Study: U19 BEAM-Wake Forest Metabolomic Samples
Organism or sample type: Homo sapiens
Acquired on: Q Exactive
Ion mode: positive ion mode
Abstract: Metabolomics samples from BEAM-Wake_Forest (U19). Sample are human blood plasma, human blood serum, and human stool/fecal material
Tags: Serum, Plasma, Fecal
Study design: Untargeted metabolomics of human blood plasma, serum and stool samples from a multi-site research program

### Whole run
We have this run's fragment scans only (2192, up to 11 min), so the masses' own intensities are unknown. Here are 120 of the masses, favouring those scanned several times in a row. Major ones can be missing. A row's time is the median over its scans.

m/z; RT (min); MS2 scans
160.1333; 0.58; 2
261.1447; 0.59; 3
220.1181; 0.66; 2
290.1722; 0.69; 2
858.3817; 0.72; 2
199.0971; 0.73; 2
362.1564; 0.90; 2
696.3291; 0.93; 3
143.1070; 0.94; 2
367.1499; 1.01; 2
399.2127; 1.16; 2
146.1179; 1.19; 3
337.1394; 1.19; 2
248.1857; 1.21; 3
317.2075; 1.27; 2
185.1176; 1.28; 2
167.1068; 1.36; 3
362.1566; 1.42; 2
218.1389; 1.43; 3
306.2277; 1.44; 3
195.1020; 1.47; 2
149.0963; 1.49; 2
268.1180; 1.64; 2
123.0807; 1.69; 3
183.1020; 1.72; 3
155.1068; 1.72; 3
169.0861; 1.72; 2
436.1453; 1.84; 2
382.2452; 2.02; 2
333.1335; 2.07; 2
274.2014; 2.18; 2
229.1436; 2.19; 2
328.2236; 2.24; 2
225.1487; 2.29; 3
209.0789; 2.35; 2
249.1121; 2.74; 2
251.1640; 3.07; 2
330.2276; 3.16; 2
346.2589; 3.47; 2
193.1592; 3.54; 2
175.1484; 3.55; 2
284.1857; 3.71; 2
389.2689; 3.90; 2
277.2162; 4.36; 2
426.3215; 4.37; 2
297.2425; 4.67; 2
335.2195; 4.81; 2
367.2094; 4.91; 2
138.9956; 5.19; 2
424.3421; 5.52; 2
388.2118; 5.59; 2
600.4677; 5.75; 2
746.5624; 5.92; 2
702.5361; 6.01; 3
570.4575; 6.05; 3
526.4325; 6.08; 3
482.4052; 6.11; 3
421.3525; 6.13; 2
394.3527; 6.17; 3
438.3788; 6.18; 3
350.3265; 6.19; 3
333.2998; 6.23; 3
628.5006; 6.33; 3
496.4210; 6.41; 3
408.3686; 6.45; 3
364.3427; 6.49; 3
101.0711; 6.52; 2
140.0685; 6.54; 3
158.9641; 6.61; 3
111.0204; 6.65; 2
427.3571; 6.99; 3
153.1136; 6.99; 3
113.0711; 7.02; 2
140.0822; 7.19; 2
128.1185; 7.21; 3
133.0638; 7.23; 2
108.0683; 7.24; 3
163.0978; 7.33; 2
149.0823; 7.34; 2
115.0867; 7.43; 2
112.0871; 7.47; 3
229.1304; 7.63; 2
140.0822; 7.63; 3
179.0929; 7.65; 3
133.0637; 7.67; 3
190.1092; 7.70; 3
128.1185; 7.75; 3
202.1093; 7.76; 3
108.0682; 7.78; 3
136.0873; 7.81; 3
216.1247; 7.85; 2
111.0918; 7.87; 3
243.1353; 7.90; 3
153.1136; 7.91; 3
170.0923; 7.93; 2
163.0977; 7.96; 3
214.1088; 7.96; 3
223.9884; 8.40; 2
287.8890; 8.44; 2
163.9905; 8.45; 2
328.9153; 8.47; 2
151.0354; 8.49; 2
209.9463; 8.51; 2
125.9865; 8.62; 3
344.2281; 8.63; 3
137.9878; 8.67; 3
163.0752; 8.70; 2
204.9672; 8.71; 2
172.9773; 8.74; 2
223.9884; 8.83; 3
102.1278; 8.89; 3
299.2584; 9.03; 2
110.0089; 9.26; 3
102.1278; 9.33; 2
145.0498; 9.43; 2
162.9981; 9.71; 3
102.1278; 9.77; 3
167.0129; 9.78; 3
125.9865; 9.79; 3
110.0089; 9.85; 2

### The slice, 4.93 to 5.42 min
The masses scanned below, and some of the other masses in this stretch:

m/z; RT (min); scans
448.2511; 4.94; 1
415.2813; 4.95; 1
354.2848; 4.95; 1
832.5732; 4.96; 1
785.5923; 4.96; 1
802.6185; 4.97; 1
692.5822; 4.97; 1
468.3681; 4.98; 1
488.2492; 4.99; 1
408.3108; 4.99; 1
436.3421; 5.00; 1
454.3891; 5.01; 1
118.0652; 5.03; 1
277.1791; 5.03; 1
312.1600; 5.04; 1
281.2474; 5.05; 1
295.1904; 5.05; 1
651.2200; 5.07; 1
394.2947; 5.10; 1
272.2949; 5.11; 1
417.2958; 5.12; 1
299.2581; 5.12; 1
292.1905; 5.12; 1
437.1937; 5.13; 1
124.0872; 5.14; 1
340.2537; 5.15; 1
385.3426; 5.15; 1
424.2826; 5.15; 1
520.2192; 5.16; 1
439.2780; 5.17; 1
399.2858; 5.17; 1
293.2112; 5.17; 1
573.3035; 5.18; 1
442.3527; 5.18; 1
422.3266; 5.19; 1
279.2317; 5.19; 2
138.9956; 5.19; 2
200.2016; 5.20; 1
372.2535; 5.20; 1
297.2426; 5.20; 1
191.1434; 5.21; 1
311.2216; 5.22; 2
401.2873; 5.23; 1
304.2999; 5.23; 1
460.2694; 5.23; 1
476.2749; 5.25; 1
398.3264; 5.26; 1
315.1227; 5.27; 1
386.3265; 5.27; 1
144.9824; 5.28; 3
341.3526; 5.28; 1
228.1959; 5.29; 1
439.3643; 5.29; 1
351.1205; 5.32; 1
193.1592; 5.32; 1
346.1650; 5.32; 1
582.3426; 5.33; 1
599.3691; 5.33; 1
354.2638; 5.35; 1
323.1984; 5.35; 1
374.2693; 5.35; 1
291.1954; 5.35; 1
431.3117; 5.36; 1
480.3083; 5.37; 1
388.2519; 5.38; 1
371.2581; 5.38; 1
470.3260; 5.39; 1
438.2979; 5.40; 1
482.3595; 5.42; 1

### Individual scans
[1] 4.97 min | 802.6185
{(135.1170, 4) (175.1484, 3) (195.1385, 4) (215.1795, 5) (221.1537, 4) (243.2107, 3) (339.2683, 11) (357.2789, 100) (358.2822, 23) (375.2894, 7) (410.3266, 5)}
Ion formula C48H84NO8+; adduct and structure open. Another ion of the same compound would help confirm this. Estimated probability 0.97.
Peak assignments:
  215.1795: C16H23+
  339.2683: C24H35O+
  357.2789: C24H37O2+
  375.2894: C24H39O3+
  410.3266: C24H44NO4+

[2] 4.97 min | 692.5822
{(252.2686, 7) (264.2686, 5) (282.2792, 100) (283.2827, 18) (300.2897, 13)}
Formula candidates: C42H78NO6+ 0.79. Top candidate: [M+NH4]+ of C42H74O6. Under C42H78NO6+: assigned product ions: 300.2897 C18H38NO2+, 282.2792 C18H36NO+, 264.2686 C18H34N+, 252.2686 C17H34N+. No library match.

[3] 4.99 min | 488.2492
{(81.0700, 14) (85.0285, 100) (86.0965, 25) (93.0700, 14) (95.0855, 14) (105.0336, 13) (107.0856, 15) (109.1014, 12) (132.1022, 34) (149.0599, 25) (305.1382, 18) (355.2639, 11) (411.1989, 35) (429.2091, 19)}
Tentative composition C23H38NO10+. Estimated probability 0.80.
Peak assignments:
  81.0700: C6H9+
  85.0285: C4H5O2+
  93.0700: C7H9+
  95.0855: C7H11+
  105.0336: C7H5O+
  107.0856: C8H11+
  109.1014: C8H13+
  149.0599: C9H9O2+

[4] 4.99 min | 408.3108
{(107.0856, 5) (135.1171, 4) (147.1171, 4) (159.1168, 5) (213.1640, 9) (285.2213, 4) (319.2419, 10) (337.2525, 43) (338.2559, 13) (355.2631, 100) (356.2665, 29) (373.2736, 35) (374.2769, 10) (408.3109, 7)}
[M+NH4]+ of C24H38O4; a weak lead is 7alpha-hydroxy-3-oxo-5beta-cholan-24-oate, CC(CCC(=O)O)C1CCC2C3C(O)CC4CC(=O)CCC4(C)C3CCC12C or something close to it. Estimated probability 0.68. Class: Steroids and steroid derivatives.
Peak assignments:
  107.0856: C8H11+
  135.1171: C10H15+
  147.1171: C11H15+
  159.1168: C12H15+
  213.1640: C16H21+
  319.2419: C24H31+
  337.2525: C24H33O+
  355.2631: C24H35O2+
  373.2736: C24H37O3+
  408.3109: C24H42NO4+ precursor
Chance of each structure for C24H38O4 [M+NH4]+:
  7alpha-hydroxy-3-oxo-5beta-cholan-24-oate, CC(CCC(=O)O)C1CCC2C3C(O)CC4CC(=O)CCC4(C)C3CCC12C (0.41)
  12alpha-hydroxy-3-oxo-5beta-cholan-24-oate, CC(CCC(=O)O)C1CCC2C3CCC4CC(=O)CCC4(C)C3CC(O)C12C (0.24)
  3beta-Hydroxy-11-oxo-5beta-cholan-24-oic Acid, CC(CCC(=O)O)C1CCC2C3CCC4CC(O)CCC4(C)C3C(=O)CC12C (0.06)
  CC(CCC(=O)O)C1CCC2C3CC(=O)C4CC(O)CCC4(C)C3CCC12C (0.05)
  none of these (0.24)

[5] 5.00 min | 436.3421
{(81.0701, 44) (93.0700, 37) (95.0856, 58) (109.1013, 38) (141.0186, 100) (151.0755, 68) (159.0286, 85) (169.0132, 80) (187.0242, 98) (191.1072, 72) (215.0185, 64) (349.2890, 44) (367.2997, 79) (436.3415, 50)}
Tentative composition C26H46NO4+. Estimated probability 0.84.
Peak assignments:
  81.0701: C6H9+
  93.0700: C7H9+
  95.0856: C7H11+
  109.1013: C8H13+
  141.0186: C6H5O4+
  151.0755: C9H11O2+
  191.1072: C12H15O2+
  436.3415: C26H46NO4+ precursor
Chance of each structure for C26H42O4 [M+NH4]+:
  Maxacalcitol, C=C1C(=CC=C2CCCC3(C)C2CCC3C(C)OCCC(C)(C)O)CC(O)CC1O (0.36)
  C=C1C(=CC=C2CCCC3(C)C2CCC3C(C)COCC(C)(C)O)CC(O)CC1O (0.06)
  none of these (0.58)

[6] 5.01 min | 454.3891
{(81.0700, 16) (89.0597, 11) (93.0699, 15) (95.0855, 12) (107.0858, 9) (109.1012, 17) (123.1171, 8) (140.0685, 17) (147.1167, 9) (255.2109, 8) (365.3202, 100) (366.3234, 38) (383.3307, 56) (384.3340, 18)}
Likely formula C27H48O4 ([M+NH4]+, ion C27H52NO4+). Estimated probability 0.97. Class: Steroids and steroid derivatives.
Peak assignments:
  81.0700: C6H9+
  93.0699: C7H9+
  95.0855: C7H11+
  107.0858: C8H11+
  109.1012: C8H13+
  123.1171: C9H15+
  147.1167: C11H15+
  365.3202: C27H41+
  383.3307: C27H43O+
Chance of each structure for C27H48O4 [M+NH4]+:
  Cholestane-3,7,12,25-tetrol, CC(CCCC(C)(C)O)C1CCC2C3C(O)CC4CC(O)CCC4(C)C3CC(O)C12C (0.11)
  5beta-cholestane-3alpha,7alpha,12alpha,26-tetrol, CC(CO)CCCC(C)C1CCC2C3C(O)CC4CC(O)CCC4(C)C3CC(O)C12C (0.08)
  5beta-cholestane-3alpha,7alpha,12alpha,24-tetrol, CC(C)C(O)CCC(C)C1CCC2C3C(O)CC4CC(O)CCC4(C)C3CC(O)C12C (0.05)
  5beta-Cholestane-3alpha,7alpha,12alpha,23-tetrol, CC(C)CC(O)CC(C)C1CCC2C3C(O)CC4CC(O)CCC4(C)C3CC(O)C12C (0.03)
  none of these (0.73)

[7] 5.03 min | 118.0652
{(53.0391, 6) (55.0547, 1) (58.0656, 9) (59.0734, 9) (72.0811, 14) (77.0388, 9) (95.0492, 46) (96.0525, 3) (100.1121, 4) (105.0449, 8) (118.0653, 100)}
Ion formula C8H8N+; adduct and structure open.

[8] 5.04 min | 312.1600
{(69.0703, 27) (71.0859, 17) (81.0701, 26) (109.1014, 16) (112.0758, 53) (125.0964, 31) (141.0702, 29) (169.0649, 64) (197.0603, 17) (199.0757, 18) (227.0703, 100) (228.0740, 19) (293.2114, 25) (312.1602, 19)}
[M+H]+ of C19H21NO3; best candidate, uncertain: Piperettine, O=C(C=CC=CC=Cc1ccc2c(c1)OCO2)N1CCCCC1. Estimated probability 0.51. Class: Benzodioxoles.
Peak assignments:
  69.0703: C5H9+
  71.0859: C5H11+
  81.0701: C6H9+
  109.1014: C8H13+
  112.0758: C6H10NO+
  125.0964: C8H13O+
  141.0702: C11H9+
  169.0649: C12H9O+
  197.0603: C13H9O2+
  199.0757: C13H11O2+
  227.0703: C14H11O3+
  312.1602: C19H22NO3+ precursor
Chance of each structure for C19H21NO3 [M+H]+:
  Piperettine, O=C(C=CC=CC=Cc1ccc2c(c1)OCO2)N1CCCCC1 (0.51)
  none of these (0.49)

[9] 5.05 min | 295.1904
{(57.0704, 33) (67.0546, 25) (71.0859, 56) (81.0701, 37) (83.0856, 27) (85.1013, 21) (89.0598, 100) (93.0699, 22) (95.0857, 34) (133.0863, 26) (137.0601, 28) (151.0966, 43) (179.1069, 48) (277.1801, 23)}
Ion formula C17H27O4+; adduct and structure open. Estimated probability 1.00.
Peak assignments:
  57.0704: C4H9+
  67.0546: C5H7+
  71.0859: C5H11+
  81.0701: C6H9+
  83.0856: C6H11+
  85.1013: C6H13+
  93.0699: C7H9+
  95.0857: C7H11+
  137.0601: C8H9O2+
  151.0966: C6H15O4+
  179.1069: C11H15O2+
  277.1801: C17H25O3+

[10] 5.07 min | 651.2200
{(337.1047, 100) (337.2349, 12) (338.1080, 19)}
Ion formula C36H36NaO10+; adduct and structure open. Estimated probability 0.98.
Peak assignments:
  337.1047: C18H18NaO5+

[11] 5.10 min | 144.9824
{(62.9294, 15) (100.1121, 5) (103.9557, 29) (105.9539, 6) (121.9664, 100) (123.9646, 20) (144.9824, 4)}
Reads as inorganic or metal-containing ion. Estimated probability 0.80.

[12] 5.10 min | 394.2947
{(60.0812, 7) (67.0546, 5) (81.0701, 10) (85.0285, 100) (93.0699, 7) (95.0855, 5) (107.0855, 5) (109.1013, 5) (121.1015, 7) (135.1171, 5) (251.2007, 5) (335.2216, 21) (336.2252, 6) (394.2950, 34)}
[M+H]+ of CAR 16:3, C23H39NO4 (rule-based lipid annotation). Double-bond position and branching are not determined.
Peak assignments:
  60.0812: C3H10N+
  67.0546: C5H7+
  81.0701: C6H9+
  85.0285: C4H5O2+
  93.0699: C7H9+
  95.0855: C7H11+
  107.0855: C8H11+
  109.1013: C8H13+
  121.1015: C9H13+
  135.1171: C10H15+
  251.2007: C16H27O2+
  335.2216: C20H31O4+
  394.2950: C23H40NO4+ precursor

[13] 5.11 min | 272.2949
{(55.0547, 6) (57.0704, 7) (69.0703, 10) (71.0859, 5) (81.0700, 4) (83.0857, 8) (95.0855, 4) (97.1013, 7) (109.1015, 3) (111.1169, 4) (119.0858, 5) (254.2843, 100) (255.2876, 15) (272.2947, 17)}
Tentatively the lipid SPB 17:0;O (C17H37NO, [M+H]+). Estimated probability 0.77.
Peak assignments:
  55.0547: C4H7+
  57.0704: C4H9+
  69.0703: C5H9+
  71.0859: C5H11+
  83.0857: C6H11+
  95.0855: C7H11+
  97.1013: C7H13+
  254.2843: C17H36N+
  272.2947: C17H38NO+ precursor

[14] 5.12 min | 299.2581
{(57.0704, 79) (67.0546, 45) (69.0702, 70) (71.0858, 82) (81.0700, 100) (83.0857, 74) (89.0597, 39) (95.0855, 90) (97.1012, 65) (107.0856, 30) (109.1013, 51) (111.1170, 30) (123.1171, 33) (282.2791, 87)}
Likely formula C18H34O3 ([M+H]+, ion C18H35O3+). Estimated probability 0.83. Class: Fatty Acyls.
Peak assignments:
  57.0704: C4H9+
  67.0546: C5H7+
  69.0702: C5H9+
  71.0858: C5H11+
  81.0700: C6H9+
  83.0857: C6H11+
  95.0855: C7H11+
  97.1012: C7H13+
  107.0856: C8H11+
  109.1013: C8H13+
  111.1170: C8H15+
  123.1171: C9H15+

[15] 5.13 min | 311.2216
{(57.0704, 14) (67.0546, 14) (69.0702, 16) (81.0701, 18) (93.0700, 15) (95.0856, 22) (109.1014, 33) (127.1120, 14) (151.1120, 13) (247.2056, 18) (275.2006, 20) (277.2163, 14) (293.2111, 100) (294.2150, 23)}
Ion formula C18H31O4+; adduct and structure open. Estimated probability 1.00.
Peak assignments:
  57.0704: C4H9+
  67.0546: C5H7+
  69.0702: C5H9+
  81.0701: C6H9+
  93.0700: C7H9+
  95.0856: C7H11+
  109.1014: C8H13+
  127.1120: C8H15O+
  151.1120: C10H15O+
  247.2056: C17H27O+
  275.2006: C18H27O2+
  293.2111: C18H29O3+

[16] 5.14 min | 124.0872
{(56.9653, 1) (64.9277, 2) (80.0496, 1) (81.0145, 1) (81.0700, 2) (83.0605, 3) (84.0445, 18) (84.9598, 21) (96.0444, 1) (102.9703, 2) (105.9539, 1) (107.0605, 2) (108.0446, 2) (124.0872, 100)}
Tentative composition C6H10N3+.

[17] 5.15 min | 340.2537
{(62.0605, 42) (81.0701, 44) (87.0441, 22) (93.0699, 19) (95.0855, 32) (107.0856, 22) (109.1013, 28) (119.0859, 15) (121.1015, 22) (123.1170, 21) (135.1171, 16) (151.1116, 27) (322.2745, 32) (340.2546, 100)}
By mass alone: 135.1171 C10H15+, 123.1170 C9H15+, 121.1015 C9H13+, 119.0859 C9H11+, 109.1013 C8H13+, 107.0856 C8H11+, 95.0855 C7H11+, 93.0699 C7H9+, 87.0441 C4H7O2+, 81.0701 C6H9+, 62.0605 C2H8NO+. Formula: undetermined. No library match.

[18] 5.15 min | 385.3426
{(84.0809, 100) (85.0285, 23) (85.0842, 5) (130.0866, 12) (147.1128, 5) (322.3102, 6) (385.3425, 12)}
Likely formula C22H44N2O3 ([M+H]+, ion C22H45N2O3+). Estimated probability 0.91. Class: Carboxylic acids and derivatives.
Peak assignments:
  84.0809: C5H10N+
  85.0285: C4H5O2+
  130.0866: C6H12NO2+
  147.1128: C6H15N2O2+
  322.3102: C21H40NO+
  385.3425: C22H45N2O3+ precursor
Chance of each structure for C22H44N2O3 [M+H]+:
  2-amino-6-(hexadecanoylamino)hexanoic acid, CCCCCCCCCCCCCCCC(=O)NCCCCC(N)C(=O)O (0.13)
  Lys-C16:0, CCCCCCCCCCCCCCCC(=O)NC(CCCCN)C(=O)O (0.09)
  none of these (0.78)

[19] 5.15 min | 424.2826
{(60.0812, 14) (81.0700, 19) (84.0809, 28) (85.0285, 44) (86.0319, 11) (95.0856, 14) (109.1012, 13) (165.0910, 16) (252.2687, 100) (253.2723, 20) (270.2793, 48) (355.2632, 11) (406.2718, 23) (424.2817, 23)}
Tentatively the lipid LPE O-15:1 (C20H42NO6P, [M+H]+). Estimated probability 0.64.
Peak assignments:
  60.0812: C3H10N+
  81.0700: C6H9+
  84.0809: C5H10N+
  85.0285: C4H5O2+
  95.0856: C7H11+
  109.1012: C8H13+
  165.0910: C10H13O2+
  252.2687: C17H34N+
  270.2793: C17H36NO+
  406.2718: C20H41NO5P+
  424.2817: C20H43NO6P+ precursor

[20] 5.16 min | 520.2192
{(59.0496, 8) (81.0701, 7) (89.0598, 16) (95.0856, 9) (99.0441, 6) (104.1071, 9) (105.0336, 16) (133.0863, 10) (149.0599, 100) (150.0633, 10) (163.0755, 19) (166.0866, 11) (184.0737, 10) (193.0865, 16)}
Likely formula C26H30O10 ([M+NH4]+, ion C26H34NO10+). Estimated probability 0.84. Class: Benzene and substituted derivatives. A better scan would help confirm this.
Peak assignments:
  59.0496: C3H7O+
  81.0701: C6H9+
  89.0598: C4H9O2+
  95.0856: C7H11+
  99.0441: C5H7O2+
  105.0336: C7H5O+
  133.0863: C6H13O3+
  149.0599: C9H9O2+
  163.0755: C10H11O2+
  166.0866: C9H12NO2+
  193.0865: C11H13O3+
Chance of each structure for C26H30O10 [M+NH4]+:
  O=C(CCC(=O)OCCOCCOC(=O)c1ccccc1)OCCOCCOC(=O)c1ccccc1 (in silico) (0.19)
  none of these (0.81)

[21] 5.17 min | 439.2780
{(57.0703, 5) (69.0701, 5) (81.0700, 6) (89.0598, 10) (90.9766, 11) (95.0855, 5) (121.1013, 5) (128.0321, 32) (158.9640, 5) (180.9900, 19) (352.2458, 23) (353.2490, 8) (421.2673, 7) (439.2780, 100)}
Tentative composition C21H40N2NaO6+. Estimated probability 0.80.
Peak assignments:
  57.0703: C4H9+
  69.0701: C5H9+
  81.0700: C6H9+
  95.0855: C7H11+
  121.1013: C9H13+
  128.0321: C3H7NNaO3+
  352.2458: C18H35NNaO4+
  421.2673: C21H38N2NaO5+
  439.2780: C21H40N2NaO6+ precursor

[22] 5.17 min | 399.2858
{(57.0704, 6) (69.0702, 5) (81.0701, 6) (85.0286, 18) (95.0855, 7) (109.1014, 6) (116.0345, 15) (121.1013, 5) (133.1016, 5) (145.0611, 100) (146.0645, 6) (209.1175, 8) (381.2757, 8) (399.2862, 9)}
Tentative composition C21H39N2O5+. A better scan would help confirm this. Estimated probability 0.75.
Peak assignments:
  57.0704: C4H9+
  69.0702: C5H9+
  81.0701: C6H9+
  85.0286: C4H5O2+
  95.0855: C7H11+
  109.1014: C8H13+
  116.0345: C4H6NO3+
  121.1013: C9H13+
  133.1016: C10H13+
  145.0611: C5H9N2O3+
  209.1175: C12H17O3+
  381.2757: C21H37N2O4+
  399.2862: C21H39N2O5+ precursor

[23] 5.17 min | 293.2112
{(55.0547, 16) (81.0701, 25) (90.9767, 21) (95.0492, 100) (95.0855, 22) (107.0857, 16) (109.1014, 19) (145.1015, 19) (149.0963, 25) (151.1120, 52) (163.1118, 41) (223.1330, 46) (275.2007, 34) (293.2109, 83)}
Ion formula C18H29O3+; adduct and structure open. Estimated probability 1.00.
Peak assignments:
  55.0547: C4H7+
  81.0701: C6H9+
  95.0492: C6H7O+
  95.0855: C7H11+
  107.0857: C8H11+
  109.1014: C8H13+
  145.1015: C11H13+
  149.0963: C10H13O+
  151.1120: C10H15O+
  163.1118: C11H15O+
  223.1330: C13H19O3+
  275.2007: C18H27O2+
  293.2109: C18H29O3+ precursor

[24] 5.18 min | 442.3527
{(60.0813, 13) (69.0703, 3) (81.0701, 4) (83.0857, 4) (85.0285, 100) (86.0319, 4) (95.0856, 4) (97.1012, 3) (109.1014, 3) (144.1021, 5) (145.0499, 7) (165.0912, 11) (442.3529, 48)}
Lipid: CAR 18:1;O (C25H47NO5, [M+H]+).
Peak assignments:
  60.0813: C3H10N+
  81.0701: C6H9+
  85.0285: C4H5O2+
  95.0856: C7H11+
  144.1021: C7H14NO2+
  145.0499: C6H9O4+
  165.0912: C10H13O2+
  442.3529: C25H48NO5+ precursor

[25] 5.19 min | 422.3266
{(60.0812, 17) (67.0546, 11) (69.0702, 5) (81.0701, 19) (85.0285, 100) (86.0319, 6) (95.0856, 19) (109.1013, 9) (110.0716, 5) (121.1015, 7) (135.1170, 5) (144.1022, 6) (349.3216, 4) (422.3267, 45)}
Ion formula C25H44NO4+; adduct and structure open. Estimated probability 1.00. Class: Fatty Acyls.
Peak assignments:
  60.0812: C3H10N+
  67.0546: C5H7+
  69.0702: C5H9+
  81.0701: C6H9+
  85.0285: C4H5O2+
  95.0856: C7H11+
  109.1013: C8H13+
  121.1015: C9H13+
  135.1170: C10H15+
  144.1022: C7H14NO2+
  422.3267: C25H44NO4+ precursor

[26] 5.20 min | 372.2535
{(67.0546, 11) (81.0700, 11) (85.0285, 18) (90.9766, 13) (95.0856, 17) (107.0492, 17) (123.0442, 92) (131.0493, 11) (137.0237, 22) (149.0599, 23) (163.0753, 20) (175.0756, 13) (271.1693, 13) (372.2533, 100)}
Ion formula C23H34NO3+; adduct and structure open. Estimated probability 0.99. Class: Phenols.
Peak assignments:
  67.0546: C5H7+
  81.0700: C6H9+
  85.0285: C4H5O2+
  95.0856: C7H11+
  107.0492: C7H7O+
  123.0442: C7H7O2+
  131.0493: C9H7O+
  137.0237: C7H5O3+
  149.0599: C9H9O2+
  163.0753: C10H11O2+
  175.0756: C11H11O2+
  271.1693: C18H23O2+
  372.2533: C23H34NO3+ precursor

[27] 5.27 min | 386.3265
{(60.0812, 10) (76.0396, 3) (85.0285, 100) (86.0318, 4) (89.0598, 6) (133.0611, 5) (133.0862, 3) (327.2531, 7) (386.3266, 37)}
Lipid: CAR 15:0 (C22H43NO4, [M+H]+).
Peak assignments:
  60.0812: C3H10N+
  85.0285: C4H5O2+
  327.2531: C19H35O4+
  386.3266: C22H44NO4+ precursor

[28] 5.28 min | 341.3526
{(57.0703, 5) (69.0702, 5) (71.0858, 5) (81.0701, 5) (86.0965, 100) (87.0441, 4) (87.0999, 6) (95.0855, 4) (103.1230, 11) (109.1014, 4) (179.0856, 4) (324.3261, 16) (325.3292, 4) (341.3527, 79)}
Likely formula C21H44N2O ([M+H]+, ion C21H45N2O+). Estimated probability 0.95. Class: Fatty Acyls.
Peak assignments:
  57.0703: C4H9+
  69.0702: C5H9+
  71.0858: C5H11+
  81.0701: C6H9+
  86.0965: C5H12N+
  95.0855: C7H11+
  103.1230: C5H15N2+
  324.3261: C21H42NO+
  341.3527: C21H45N2O+ precursor
Chance of each structure for C21H44N2O [M+H]+:
  N-(5-aminopentyl)hexadecanamide, CCCCCCCCCCCCCCCC(=O)NCCCCCN (in silico) (0.11)
  none of these (0.89)

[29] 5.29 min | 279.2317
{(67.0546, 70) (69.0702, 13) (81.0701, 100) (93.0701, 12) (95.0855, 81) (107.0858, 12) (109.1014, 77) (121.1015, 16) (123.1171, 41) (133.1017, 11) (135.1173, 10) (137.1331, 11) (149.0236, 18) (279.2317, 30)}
Ion formula C18H31O2+; adduct and structure open. Estimated probability 1.00. Class: Fatty Acyls.
Peak assignments:
  67.0546: C5H7+
  69.0702: C5H9+
  81.0701: C6H9+
  93.0701: C7H9+
  95.0855: C7H11+
  107.0858: C8H11+
  109.1014: C8H13+
  121.1015: C9H13+
  123.1171: C9H15+
  133.1017: C10H13+
  135.1173: C10H15+
  137.1331: C10H17+
  279.2317: C18H31O2+ precursor

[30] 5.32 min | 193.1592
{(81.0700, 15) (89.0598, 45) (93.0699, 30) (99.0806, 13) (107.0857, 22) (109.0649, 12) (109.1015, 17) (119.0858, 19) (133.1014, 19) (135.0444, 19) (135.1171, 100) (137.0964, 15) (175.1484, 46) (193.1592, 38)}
Ion formula C13H21O+; adduct and structure open. May be an in-source fragment. Estimated probability 1.00.
Peak assignments:
  81.0700: C6H9+
  93.0699: C7H9+
  99.0806: C6H11O+
  107.0857: C8H11+
  109.0649: C7H9O+
  109.1015: C8H13+
  119.0858: C9H11+
  133.1014: C10H13+
  135.1171: C10H15+
  137.0964: C9H13O+
  175.1484: C13H19+
  193.1592: C13H21O+ precursor

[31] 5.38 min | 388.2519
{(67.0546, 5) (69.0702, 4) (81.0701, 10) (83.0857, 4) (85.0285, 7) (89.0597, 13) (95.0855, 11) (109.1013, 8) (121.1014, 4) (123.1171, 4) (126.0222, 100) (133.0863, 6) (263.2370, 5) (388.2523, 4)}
C20H37NO4S, [M+H]+: FA 18:2 amide of taurine or an isomer (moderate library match). Class: N-acyl amide.
Peak assignments:
  81.0701: C6H9+
  83.0857: C6H11+
  95.0855: C7H11+
  109.1013: C8H13+
  121.1014: C9H13+
  123.1171: C9H15+
  126.0222: C2H8NO3S+
  263.2370: C18H31O+
  388.2523: C20H38NO4S+ precursor

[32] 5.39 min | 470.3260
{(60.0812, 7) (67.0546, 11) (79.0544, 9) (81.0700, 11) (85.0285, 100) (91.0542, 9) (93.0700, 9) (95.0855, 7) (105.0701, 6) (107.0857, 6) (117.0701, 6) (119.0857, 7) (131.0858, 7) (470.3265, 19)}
Ion formula C29H44NO4+; adduct and structure open. Estimated probability 0.99. Class: Fatty Acyls.
Peak assignments:
  60.0812: C3H10N+
  67.0546: C5H7+
  79.0544: C6H7+
  81.0700: C6H9+
  85.0285: C4H5O2+
  91.0542: C7H7+
  93.0700: C7H9+
  95.0855: C7H11+
  105.0701: C8H9+
  107.0857: C8H11+
  117.0701: C9H9+
  119.0857: C9H11+
  131.0858: C10H11+
  470.3265: C29H44NO4+ precursor

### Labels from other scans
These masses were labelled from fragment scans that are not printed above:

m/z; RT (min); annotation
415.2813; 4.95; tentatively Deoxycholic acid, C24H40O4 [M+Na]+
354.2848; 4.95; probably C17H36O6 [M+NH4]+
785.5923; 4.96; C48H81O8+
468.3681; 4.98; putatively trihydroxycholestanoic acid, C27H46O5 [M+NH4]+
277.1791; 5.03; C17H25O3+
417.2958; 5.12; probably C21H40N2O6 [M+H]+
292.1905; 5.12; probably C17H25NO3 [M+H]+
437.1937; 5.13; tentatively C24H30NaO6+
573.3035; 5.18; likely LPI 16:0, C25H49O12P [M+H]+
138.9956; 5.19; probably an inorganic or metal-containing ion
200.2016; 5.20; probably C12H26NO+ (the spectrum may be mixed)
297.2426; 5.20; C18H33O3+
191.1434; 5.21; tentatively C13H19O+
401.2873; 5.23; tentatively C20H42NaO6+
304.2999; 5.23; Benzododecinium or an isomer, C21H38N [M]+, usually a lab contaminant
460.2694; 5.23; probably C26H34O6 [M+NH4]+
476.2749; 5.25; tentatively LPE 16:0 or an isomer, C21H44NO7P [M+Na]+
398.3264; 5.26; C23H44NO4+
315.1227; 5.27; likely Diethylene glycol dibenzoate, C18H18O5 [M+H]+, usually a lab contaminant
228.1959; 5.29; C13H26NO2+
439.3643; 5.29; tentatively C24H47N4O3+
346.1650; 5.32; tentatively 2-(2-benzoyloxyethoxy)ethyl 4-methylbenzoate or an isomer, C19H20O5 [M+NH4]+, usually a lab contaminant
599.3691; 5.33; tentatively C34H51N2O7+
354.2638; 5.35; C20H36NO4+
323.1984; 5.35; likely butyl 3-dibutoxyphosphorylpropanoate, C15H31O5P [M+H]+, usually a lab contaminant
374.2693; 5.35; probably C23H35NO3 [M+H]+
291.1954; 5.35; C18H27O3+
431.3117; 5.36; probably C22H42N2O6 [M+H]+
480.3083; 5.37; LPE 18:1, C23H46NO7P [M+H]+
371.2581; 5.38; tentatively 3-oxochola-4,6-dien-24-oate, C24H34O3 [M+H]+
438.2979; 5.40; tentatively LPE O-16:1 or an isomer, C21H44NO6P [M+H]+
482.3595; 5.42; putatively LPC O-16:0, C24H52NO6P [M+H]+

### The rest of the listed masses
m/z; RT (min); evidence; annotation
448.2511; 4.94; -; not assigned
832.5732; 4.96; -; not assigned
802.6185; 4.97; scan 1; probably C48H84NO8+
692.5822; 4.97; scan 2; not assigned
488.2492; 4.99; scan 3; tentatively C23H38NO10+
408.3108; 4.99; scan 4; tentatively 7alpha-hydroxy-3-oxo-5beta-cholan-24-oate or an isomer, C24H38O4 [M+NH4]+
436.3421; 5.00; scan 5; tentatively C26H46NO4+
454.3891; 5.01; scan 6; probably C27H48O4 [M+NH4]+
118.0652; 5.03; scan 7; probably C8H8N+
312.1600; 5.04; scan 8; tentatively Piperettine, C19H21NO3 [M+H]+
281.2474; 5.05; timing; probably [M+H-H2O]+ of the molecule that gives 299.2581 (C18H34O3)
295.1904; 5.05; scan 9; C17H27O4+
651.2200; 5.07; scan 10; C36H36NaO10+
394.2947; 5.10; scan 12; CAR 16:3, C23H39NO4 [M+H]+
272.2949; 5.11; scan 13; tentatively SPB 17:0;O, C17H37NO [M+H]+
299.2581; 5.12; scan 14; probably C18H34O3 [M+H]+
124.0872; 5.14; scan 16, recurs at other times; tentatively C6H10N3+ (perhaps background, or a peak's tail)
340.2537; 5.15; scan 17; not assigned
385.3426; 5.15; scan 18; probably C22H44N2O3 [M+H]+
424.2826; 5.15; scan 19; tentatively LPE O-15:1, C20H42NO6P [M+H]+
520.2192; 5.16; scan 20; probably C26H30O10 [M+NH4]+
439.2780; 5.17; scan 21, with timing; probably [M+Na]+ of the molecule that gives 417.2958 (C21H40N2O6)
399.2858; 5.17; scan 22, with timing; probably [M+H-H2O]+ of the molecule that gives 417.2958 (C21H40N2O6)
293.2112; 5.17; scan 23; C18H29O3+
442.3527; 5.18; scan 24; CAR 18:1;O, C25H47NO5 [M+H]+
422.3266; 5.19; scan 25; C25H44NO4+
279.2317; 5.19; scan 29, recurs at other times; C18H31O2+ (perhaps background, or a peak's tail)
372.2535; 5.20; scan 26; C23H34NO3+
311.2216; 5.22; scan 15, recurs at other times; C18H31O4+ (perhaps background, or a peak's tail)
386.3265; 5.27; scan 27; CAR 15:0, C22H43NO4 [M+H]+
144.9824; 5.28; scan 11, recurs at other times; probably an inorganic or metal-containing ion (perhaps background, or a peak's tail)
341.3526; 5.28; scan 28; probably C21H44N2O [M+H]+
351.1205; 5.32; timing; probably [M+Na]+ of the molecule that gives 346.1650 (tentatively 2-(2-benzoyloxyethoxy)ethyl 4-methylbenzoate or an isomer), usually a lab contaminant
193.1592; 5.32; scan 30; C13H21O+
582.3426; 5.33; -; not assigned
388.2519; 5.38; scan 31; tentatively FA 18:2 amide of taurine or an isomer, C20H37NO4S [M+H]+
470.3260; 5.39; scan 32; C29H44NO4+

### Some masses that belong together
- At 5.12 min, 3 masses probably come from one molecule, C21H40N2O6: 417.2958 [M+H]+, 439.2780 [M+Na]+ and 399.2858 [M+H-H2O]+.
- At 5.12 min, 2 masses probably come from one molecule, C18H34O3: 299.2581 [M+H]+ and 281.2474 [M+H-H2O]+.
- At 5.32 min, 2 masses probably come from one molecule, tentatively 2-(2-benzoyloxyethoxy)ethyl 4-methylbenzoate or an isomer (C19H20O5), usually a lab contaminant: 346.1650 [M+NH4]+ and 351.1205 [M+Na]+.